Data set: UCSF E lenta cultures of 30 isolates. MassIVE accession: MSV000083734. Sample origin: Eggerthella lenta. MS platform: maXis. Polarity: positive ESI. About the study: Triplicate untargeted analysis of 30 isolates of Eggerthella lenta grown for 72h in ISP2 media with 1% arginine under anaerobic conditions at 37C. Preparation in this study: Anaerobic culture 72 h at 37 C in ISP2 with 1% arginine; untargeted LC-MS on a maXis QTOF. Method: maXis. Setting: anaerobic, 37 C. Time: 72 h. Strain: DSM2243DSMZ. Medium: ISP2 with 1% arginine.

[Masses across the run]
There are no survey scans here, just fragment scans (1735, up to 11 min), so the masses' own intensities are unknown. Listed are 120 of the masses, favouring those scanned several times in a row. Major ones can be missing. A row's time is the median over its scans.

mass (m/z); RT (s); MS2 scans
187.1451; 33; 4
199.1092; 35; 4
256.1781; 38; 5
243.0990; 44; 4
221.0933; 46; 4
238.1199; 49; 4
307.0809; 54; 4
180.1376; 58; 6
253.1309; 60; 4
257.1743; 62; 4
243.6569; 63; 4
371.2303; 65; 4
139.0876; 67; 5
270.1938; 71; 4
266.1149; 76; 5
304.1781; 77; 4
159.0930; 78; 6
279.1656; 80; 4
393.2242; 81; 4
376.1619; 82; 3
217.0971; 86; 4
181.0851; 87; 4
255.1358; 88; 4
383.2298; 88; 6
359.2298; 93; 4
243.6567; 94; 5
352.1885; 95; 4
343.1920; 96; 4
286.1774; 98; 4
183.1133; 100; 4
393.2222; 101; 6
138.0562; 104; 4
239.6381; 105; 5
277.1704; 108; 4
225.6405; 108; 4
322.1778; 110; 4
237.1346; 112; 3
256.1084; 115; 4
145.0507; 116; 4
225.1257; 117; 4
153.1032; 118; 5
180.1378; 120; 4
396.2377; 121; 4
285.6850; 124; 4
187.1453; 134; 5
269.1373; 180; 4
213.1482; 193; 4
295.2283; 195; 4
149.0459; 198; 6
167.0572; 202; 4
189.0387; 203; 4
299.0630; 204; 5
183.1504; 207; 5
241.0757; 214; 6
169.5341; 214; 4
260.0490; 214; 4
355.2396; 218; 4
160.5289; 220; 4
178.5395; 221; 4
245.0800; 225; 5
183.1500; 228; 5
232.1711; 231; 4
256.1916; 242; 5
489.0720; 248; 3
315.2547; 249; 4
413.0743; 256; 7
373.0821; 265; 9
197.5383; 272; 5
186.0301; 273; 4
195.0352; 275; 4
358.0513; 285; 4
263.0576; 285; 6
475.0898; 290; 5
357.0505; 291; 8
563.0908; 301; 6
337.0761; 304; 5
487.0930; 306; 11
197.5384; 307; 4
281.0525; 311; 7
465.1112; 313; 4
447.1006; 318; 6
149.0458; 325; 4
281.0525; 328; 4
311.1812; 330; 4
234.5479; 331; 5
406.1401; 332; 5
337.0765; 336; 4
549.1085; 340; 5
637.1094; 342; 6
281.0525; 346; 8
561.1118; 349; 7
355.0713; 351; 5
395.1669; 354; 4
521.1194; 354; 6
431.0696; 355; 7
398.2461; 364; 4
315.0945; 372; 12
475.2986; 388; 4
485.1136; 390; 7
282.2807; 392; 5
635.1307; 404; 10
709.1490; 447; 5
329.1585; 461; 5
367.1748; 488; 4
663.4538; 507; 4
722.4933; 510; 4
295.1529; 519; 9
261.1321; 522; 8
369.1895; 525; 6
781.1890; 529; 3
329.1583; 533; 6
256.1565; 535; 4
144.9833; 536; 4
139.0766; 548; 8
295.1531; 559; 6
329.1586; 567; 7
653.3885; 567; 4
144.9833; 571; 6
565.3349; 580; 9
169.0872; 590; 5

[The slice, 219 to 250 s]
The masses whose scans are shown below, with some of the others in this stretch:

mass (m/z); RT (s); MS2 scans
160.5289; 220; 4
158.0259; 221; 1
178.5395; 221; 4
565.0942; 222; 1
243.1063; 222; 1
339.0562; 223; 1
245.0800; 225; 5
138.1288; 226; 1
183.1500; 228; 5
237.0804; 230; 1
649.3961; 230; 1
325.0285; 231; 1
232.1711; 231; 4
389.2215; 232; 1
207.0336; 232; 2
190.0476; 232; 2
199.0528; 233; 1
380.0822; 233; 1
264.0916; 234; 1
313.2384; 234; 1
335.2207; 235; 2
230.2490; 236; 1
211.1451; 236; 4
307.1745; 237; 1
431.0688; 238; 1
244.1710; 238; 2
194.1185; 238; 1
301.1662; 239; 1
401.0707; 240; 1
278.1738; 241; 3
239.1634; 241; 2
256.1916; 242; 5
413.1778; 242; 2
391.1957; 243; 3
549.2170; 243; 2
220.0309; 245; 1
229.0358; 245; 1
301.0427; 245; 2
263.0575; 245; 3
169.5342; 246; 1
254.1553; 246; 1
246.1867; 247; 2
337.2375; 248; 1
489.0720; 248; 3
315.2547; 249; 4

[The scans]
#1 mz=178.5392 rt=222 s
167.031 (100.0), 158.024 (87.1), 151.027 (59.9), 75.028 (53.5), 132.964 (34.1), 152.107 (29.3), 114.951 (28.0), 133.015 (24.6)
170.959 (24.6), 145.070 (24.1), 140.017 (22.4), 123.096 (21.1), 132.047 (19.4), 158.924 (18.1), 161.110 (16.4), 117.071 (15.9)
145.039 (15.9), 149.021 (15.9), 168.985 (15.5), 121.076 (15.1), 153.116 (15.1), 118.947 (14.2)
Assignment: Unassigned.

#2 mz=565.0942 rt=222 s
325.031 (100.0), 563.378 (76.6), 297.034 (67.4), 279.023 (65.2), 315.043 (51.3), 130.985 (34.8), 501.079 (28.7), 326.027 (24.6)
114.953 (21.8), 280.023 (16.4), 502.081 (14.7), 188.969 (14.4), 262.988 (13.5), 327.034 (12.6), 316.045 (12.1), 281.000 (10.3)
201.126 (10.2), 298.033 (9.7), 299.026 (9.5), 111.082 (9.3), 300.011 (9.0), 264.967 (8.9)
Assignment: Mass differences fit CH2O2 + H2O to 501.079.

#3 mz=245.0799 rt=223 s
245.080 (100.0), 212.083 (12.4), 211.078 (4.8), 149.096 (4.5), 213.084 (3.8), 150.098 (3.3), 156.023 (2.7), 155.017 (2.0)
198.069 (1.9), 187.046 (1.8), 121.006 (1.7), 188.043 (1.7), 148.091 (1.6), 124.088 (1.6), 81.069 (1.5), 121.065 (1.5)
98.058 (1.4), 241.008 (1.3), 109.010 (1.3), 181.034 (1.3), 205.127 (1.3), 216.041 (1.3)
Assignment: Best ion formula, uncertain: C12H14NaO4+. A better scan would help confirm this.

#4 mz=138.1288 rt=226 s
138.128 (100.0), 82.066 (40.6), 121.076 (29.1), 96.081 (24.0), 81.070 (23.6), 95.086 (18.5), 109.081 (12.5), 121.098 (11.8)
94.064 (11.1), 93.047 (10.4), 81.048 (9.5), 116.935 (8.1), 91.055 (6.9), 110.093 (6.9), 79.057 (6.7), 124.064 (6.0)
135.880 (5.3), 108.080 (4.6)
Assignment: The ion is C9H16N+. A better scan would help confirm this.

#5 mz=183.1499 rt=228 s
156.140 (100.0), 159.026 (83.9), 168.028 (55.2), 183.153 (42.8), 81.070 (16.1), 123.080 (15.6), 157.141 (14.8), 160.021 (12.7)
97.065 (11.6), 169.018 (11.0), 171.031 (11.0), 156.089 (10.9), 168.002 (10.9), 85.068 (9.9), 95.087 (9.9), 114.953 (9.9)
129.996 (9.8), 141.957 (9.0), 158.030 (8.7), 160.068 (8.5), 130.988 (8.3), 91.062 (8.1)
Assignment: Best ion formula, uncertain: C10H19N2O+. The call may need more than this one scan. Some main peaks are unassigned, so the spectrum may be mixed.

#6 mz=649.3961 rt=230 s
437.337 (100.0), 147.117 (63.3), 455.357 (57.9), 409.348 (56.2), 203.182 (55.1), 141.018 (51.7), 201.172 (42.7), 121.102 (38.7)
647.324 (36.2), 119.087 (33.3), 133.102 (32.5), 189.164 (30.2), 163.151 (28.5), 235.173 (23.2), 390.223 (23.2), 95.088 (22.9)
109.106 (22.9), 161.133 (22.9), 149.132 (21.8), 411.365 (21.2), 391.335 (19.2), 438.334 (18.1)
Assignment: Best ion formula, uncertain: C36H57O10+.

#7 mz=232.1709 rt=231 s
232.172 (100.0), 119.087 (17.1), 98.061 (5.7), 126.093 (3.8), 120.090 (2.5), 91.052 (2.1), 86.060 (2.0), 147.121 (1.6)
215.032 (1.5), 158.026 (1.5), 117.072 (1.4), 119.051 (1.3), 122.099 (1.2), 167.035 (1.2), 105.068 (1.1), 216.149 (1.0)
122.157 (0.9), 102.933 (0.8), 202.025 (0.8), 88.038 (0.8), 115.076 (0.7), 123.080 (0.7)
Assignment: Small ions: 98.061 C5H8NO+, 86.060 C4H8NO+.

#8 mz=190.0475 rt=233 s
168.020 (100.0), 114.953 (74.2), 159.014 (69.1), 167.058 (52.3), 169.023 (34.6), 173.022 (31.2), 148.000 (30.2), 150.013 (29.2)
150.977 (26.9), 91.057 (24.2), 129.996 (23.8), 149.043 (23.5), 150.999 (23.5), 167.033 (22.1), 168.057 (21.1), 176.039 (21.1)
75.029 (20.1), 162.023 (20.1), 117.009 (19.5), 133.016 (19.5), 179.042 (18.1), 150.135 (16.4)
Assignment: Mass differences fit NH3 to 173.022, C3H6 to 148.000.

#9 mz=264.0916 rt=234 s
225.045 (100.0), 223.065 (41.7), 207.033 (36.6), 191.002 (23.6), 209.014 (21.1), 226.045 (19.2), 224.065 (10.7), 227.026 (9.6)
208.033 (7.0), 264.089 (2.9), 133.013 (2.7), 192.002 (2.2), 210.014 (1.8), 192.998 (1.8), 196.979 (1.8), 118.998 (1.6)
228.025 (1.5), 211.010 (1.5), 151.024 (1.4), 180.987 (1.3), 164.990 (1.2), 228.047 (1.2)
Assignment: Likely siloxane background ion.

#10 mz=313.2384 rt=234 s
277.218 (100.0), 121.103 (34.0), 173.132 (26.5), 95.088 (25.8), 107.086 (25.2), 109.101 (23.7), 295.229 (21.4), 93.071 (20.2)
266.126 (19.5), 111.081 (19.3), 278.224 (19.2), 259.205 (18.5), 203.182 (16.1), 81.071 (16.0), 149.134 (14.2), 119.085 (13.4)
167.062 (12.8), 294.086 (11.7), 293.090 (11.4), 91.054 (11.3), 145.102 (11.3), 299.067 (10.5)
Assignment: The ion is C18H33O4+.
Peaks: 81.071 C6H9+; 91.054 C7H7+; 93.071 C7H9+; 107.086 C8H11+; 109.101 C8H13+; 111.081 C7H11O+; 119.085 C9H11+; 145.102 C11H13+; 259.205 C18H27O+; 277.218 C18H29O2+; 278.224 C18H30O2+•; 295.229 C18H31O3+

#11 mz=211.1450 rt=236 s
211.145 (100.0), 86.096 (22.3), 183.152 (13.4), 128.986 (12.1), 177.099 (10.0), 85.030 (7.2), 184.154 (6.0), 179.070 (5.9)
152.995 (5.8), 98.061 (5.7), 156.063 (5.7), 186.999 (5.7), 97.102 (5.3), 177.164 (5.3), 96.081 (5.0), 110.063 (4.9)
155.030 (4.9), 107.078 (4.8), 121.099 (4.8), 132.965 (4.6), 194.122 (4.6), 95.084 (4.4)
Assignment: Best ion formula, uncertain: C11H19N2O2+.

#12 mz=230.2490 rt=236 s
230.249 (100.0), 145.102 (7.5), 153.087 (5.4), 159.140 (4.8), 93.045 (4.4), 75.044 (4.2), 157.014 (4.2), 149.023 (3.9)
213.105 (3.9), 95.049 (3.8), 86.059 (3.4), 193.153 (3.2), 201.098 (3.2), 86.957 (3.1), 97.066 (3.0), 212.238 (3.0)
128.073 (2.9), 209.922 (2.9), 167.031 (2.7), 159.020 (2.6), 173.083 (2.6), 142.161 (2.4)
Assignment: Mass differences fit H2O to 212.238.

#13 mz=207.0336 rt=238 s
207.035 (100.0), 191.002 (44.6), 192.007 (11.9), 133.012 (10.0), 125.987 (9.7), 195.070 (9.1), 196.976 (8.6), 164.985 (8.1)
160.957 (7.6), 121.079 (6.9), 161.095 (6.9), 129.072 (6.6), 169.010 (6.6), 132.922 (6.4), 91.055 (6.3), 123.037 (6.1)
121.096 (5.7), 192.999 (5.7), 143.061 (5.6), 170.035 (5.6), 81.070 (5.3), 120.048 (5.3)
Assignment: Small ions: 143.061 C9H7N2+, 91.055 C7H7+, 81.070 C6H9+.

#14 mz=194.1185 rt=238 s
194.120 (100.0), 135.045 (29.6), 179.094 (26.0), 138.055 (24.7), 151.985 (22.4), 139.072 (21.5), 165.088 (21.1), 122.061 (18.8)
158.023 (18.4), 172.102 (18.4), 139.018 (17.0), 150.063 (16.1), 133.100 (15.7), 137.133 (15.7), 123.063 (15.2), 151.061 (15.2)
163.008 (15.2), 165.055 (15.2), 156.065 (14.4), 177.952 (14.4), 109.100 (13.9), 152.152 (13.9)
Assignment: Mass differences fit C4H8 to 138.055, C3H9N to 135.045. Small ions: 138.055 C7H8NO2+, 122.061 C7H8NO+. Ranked ion formulas (unconfirmed): C11H16NO2+ 0.08.

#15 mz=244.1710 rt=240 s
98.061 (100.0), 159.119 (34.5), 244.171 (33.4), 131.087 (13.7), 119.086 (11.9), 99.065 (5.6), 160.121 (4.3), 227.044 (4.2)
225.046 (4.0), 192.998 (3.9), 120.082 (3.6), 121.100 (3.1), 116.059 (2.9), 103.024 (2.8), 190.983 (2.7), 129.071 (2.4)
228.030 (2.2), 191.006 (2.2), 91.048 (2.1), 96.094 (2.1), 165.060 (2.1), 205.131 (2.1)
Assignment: C16H22NO+; most likely C16H21NO as [M+H]+. No structure assigned. A better scan would help confirm this.
Peaks: 98.061 C5H8NO+; 119.086 C9H11+; 244.171 C16H22NO+ precursor

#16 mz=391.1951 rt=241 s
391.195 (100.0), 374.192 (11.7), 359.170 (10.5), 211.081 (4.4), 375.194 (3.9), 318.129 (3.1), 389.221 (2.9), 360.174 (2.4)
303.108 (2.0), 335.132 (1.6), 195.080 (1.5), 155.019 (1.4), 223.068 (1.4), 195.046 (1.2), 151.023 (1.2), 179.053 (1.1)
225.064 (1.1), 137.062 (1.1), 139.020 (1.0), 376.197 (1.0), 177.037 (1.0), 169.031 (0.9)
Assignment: Mass differences fit CH4O to 359.170, C4H8 to 335.132.

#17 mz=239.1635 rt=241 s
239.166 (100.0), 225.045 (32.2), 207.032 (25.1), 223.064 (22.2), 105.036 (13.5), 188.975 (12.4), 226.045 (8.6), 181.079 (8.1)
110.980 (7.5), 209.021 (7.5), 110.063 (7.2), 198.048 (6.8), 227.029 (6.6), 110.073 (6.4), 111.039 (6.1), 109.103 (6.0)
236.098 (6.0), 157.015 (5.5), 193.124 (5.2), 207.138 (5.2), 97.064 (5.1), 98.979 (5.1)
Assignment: Best ion formula, uncertain: C14H23O3+. Another ion of the same compound would help confirm this.

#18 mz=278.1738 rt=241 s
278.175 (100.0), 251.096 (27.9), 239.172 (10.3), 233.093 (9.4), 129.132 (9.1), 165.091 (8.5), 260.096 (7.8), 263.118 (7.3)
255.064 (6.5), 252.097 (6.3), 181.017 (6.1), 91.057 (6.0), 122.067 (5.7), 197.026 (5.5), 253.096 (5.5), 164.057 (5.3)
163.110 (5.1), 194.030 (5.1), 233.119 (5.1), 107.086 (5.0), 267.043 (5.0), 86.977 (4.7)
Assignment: Best ion formula, uncertain: C16H24NO3+. A better scan would help confirm this.

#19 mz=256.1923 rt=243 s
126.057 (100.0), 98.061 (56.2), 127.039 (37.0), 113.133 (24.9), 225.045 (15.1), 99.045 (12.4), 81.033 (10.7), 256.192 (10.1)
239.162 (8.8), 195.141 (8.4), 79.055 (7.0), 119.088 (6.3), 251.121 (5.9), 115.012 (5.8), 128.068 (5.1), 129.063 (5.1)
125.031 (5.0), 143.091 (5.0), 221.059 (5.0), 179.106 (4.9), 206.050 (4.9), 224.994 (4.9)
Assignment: C14H26NO3+; most likely C14H25NO3 as [M+H]+. No structure assigned.
Peaks: 79.055 C6H7+; 81.033 C5H5O+; 98.061 C5H8NO+; 99.045 C5H7O2+; 113.133 C8H17+; 127.039 C6H7O3+; 179.106 C11H15O2+; 256.192 C14H26NO3+ precursor

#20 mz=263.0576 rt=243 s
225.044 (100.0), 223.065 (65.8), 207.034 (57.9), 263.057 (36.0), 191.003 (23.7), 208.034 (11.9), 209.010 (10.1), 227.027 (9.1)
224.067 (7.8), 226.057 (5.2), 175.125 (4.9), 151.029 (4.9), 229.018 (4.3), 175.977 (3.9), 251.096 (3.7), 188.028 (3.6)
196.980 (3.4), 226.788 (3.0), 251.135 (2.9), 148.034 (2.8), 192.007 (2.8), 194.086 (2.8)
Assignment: Likely siloxane background ion.

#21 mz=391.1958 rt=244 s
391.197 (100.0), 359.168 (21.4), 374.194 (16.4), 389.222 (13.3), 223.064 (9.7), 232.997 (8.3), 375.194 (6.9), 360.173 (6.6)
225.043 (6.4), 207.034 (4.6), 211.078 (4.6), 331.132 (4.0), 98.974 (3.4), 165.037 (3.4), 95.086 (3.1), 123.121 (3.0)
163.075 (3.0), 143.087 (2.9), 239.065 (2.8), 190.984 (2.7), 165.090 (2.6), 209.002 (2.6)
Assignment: Mass differences fit CH4O to 359.168. Small ions: 95.086 C7H11+.

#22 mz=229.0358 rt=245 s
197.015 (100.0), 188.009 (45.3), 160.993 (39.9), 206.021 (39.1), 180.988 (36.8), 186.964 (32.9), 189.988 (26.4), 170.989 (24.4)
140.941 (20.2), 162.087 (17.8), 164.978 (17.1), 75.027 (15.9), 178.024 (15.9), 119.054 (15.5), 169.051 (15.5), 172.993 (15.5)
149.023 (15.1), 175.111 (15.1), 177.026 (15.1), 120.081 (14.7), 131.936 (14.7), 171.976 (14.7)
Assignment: Not annotated.

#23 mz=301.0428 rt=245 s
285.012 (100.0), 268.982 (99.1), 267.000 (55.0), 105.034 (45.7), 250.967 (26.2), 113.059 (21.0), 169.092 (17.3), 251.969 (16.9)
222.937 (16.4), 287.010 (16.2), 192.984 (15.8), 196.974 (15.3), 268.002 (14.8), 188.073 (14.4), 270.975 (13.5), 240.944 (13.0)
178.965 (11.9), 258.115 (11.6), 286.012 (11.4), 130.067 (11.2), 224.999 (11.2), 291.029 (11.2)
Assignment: Not annotated.

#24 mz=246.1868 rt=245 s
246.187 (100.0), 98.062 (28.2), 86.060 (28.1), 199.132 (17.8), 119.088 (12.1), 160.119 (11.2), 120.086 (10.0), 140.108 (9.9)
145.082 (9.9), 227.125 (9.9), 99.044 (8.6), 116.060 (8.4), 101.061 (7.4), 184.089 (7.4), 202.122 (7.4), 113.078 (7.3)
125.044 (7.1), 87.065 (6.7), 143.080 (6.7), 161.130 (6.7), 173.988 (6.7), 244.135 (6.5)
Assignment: Best ion formula, uncertain: C16H24NO+. A better scan would help confirm this.

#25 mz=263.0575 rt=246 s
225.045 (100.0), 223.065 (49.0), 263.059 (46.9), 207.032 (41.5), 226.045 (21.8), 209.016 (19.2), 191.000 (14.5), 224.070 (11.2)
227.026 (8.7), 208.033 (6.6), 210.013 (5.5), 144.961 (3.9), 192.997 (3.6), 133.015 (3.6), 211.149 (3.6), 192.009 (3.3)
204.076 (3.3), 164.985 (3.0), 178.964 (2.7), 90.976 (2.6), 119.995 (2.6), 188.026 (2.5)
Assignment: Likely siloxane background ion.

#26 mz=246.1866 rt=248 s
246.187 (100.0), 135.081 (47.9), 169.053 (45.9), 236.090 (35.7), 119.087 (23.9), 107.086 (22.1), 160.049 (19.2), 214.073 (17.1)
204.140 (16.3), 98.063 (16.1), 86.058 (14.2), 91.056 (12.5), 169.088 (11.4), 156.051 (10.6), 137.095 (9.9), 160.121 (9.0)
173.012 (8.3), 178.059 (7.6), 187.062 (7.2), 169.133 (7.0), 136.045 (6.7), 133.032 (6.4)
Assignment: Best ion formula, uncertain: C16H24NO+.

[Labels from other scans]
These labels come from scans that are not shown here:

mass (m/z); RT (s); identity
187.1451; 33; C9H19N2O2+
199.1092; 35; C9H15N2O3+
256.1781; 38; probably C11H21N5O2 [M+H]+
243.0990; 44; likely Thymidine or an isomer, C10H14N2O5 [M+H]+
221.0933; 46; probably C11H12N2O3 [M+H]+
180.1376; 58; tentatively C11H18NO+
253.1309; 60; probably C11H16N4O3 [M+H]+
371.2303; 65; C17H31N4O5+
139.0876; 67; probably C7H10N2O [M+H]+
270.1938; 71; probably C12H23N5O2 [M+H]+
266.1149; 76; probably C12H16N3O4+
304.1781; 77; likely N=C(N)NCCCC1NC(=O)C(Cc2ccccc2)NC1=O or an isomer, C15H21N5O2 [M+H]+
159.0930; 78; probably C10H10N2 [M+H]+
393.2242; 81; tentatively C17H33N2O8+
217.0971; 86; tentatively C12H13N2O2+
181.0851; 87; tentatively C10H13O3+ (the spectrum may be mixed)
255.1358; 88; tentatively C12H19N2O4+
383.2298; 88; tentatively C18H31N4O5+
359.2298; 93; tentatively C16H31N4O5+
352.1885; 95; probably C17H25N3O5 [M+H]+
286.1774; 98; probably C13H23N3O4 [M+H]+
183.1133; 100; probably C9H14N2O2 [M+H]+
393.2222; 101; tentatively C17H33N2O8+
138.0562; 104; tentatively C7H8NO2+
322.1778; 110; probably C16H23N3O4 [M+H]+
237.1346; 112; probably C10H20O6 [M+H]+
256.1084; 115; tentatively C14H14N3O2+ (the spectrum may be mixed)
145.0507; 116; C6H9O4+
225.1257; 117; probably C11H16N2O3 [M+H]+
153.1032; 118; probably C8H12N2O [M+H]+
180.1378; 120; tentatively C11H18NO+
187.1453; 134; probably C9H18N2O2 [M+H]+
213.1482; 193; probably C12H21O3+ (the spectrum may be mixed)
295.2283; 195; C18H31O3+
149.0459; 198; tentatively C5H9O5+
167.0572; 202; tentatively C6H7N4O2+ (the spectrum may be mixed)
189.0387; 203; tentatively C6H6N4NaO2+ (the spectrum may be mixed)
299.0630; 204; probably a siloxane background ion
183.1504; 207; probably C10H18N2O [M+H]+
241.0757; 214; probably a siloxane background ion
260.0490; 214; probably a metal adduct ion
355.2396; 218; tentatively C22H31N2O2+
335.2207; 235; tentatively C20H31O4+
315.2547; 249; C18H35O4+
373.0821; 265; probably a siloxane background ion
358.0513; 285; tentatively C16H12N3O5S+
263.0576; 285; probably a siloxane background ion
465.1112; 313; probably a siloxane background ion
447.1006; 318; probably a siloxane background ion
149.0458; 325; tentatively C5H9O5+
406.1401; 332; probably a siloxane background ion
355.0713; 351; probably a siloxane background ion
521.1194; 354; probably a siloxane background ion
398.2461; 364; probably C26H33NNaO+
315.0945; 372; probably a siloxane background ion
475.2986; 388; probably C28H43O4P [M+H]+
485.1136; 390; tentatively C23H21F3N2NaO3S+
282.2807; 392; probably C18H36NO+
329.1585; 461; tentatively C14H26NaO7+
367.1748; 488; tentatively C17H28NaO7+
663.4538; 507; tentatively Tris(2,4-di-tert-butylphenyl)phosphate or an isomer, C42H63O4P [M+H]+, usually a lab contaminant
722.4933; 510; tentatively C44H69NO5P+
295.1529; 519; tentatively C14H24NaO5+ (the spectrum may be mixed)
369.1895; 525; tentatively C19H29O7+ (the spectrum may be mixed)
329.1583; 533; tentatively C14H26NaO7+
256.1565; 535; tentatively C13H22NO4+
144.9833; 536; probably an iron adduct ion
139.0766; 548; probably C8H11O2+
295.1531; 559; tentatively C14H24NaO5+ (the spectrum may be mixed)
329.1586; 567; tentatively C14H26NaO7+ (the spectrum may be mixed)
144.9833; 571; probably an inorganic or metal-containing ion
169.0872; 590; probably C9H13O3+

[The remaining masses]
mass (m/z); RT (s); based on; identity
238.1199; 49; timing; probably [M+NH4]+ of the molecule that gives 221.0933 (C11H12N2O3)
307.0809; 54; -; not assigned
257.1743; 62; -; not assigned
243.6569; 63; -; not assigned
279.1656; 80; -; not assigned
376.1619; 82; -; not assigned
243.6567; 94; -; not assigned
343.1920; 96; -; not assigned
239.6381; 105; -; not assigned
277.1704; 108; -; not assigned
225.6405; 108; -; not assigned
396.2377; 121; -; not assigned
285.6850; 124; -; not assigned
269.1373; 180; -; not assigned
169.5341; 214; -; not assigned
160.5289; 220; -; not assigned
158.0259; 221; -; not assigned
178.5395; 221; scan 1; not assigned
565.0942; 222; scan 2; not assigned
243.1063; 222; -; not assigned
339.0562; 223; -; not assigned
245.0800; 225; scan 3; tentatively C12H14NaO4+
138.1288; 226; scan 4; probably C9H16N+
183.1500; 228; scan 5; tentatively C10H19N2O+ (the spectrum may be mixed)
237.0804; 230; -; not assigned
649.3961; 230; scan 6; tentatively C36H57O10+
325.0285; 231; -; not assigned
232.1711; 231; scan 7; not assigned
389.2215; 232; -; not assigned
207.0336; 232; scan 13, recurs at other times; not assigned (perhaps background, or a peak's tail)
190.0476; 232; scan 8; not assigned
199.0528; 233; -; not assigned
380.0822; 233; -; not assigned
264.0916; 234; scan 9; probably a siloxane background ion
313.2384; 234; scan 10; C18H33O4+
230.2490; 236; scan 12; not assigned
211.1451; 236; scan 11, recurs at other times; tentatively C11H19N2O2+ (perhaps background, or a peak's tail)
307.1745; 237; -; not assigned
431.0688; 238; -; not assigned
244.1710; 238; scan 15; probably C16H21NO [M+H]+
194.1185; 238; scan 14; not assigned
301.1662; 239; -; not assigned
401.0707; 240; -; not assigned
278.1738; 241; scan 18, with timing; tentatively C16H24NO3+, though it may just be [M+Na]+ of the molecule that gives 256.1916 (C14H25NO3)
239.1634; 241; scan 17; tentatively C14H23O3+
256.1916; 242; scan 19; probably C14H25NO3 [M+H]+
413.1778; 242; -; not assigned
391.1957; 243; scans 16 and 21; not assigned
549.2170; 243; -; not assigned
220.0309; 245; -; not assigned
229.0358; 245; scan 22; not assigned
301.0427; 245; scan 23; not assigned
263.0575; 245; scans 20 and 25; probably a siloxane background ion
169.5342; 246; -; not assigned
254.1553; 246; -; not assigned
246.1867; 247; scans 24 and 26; tentatively C16H24NO+
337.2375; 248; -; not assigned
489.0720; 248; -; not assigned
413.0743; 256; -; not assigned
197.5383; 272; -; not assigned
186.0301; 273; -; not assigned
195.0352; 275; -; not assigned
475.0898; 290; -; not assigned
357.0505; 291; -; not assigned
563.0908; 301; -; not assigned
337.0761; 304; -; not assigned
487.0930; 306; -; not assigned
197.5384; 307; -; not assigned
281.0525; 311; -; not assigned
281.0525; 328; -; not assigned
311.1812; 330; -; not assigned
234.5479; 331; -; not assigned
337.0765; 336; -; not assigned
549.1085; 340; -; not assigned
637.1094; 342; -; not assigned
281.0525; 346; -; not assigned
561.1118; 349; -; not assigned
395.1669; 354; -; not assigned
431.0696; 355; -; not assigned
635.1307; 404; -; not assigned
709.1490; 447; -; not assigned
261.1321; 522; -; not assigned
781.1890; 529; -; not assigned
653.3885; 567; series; likely an ethoxylated polymer, in a series 44.026 Da apart in neutral mass
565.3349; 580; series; likely an ethoxylated polymer, in a series 44.026 Da apart in neutral mass

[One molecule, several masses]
- At 46 s, 2 masses probably come from one molecule, C11H12N2O3: 221.0933 [M+H]+ and 238.1199 [M+NH4]+.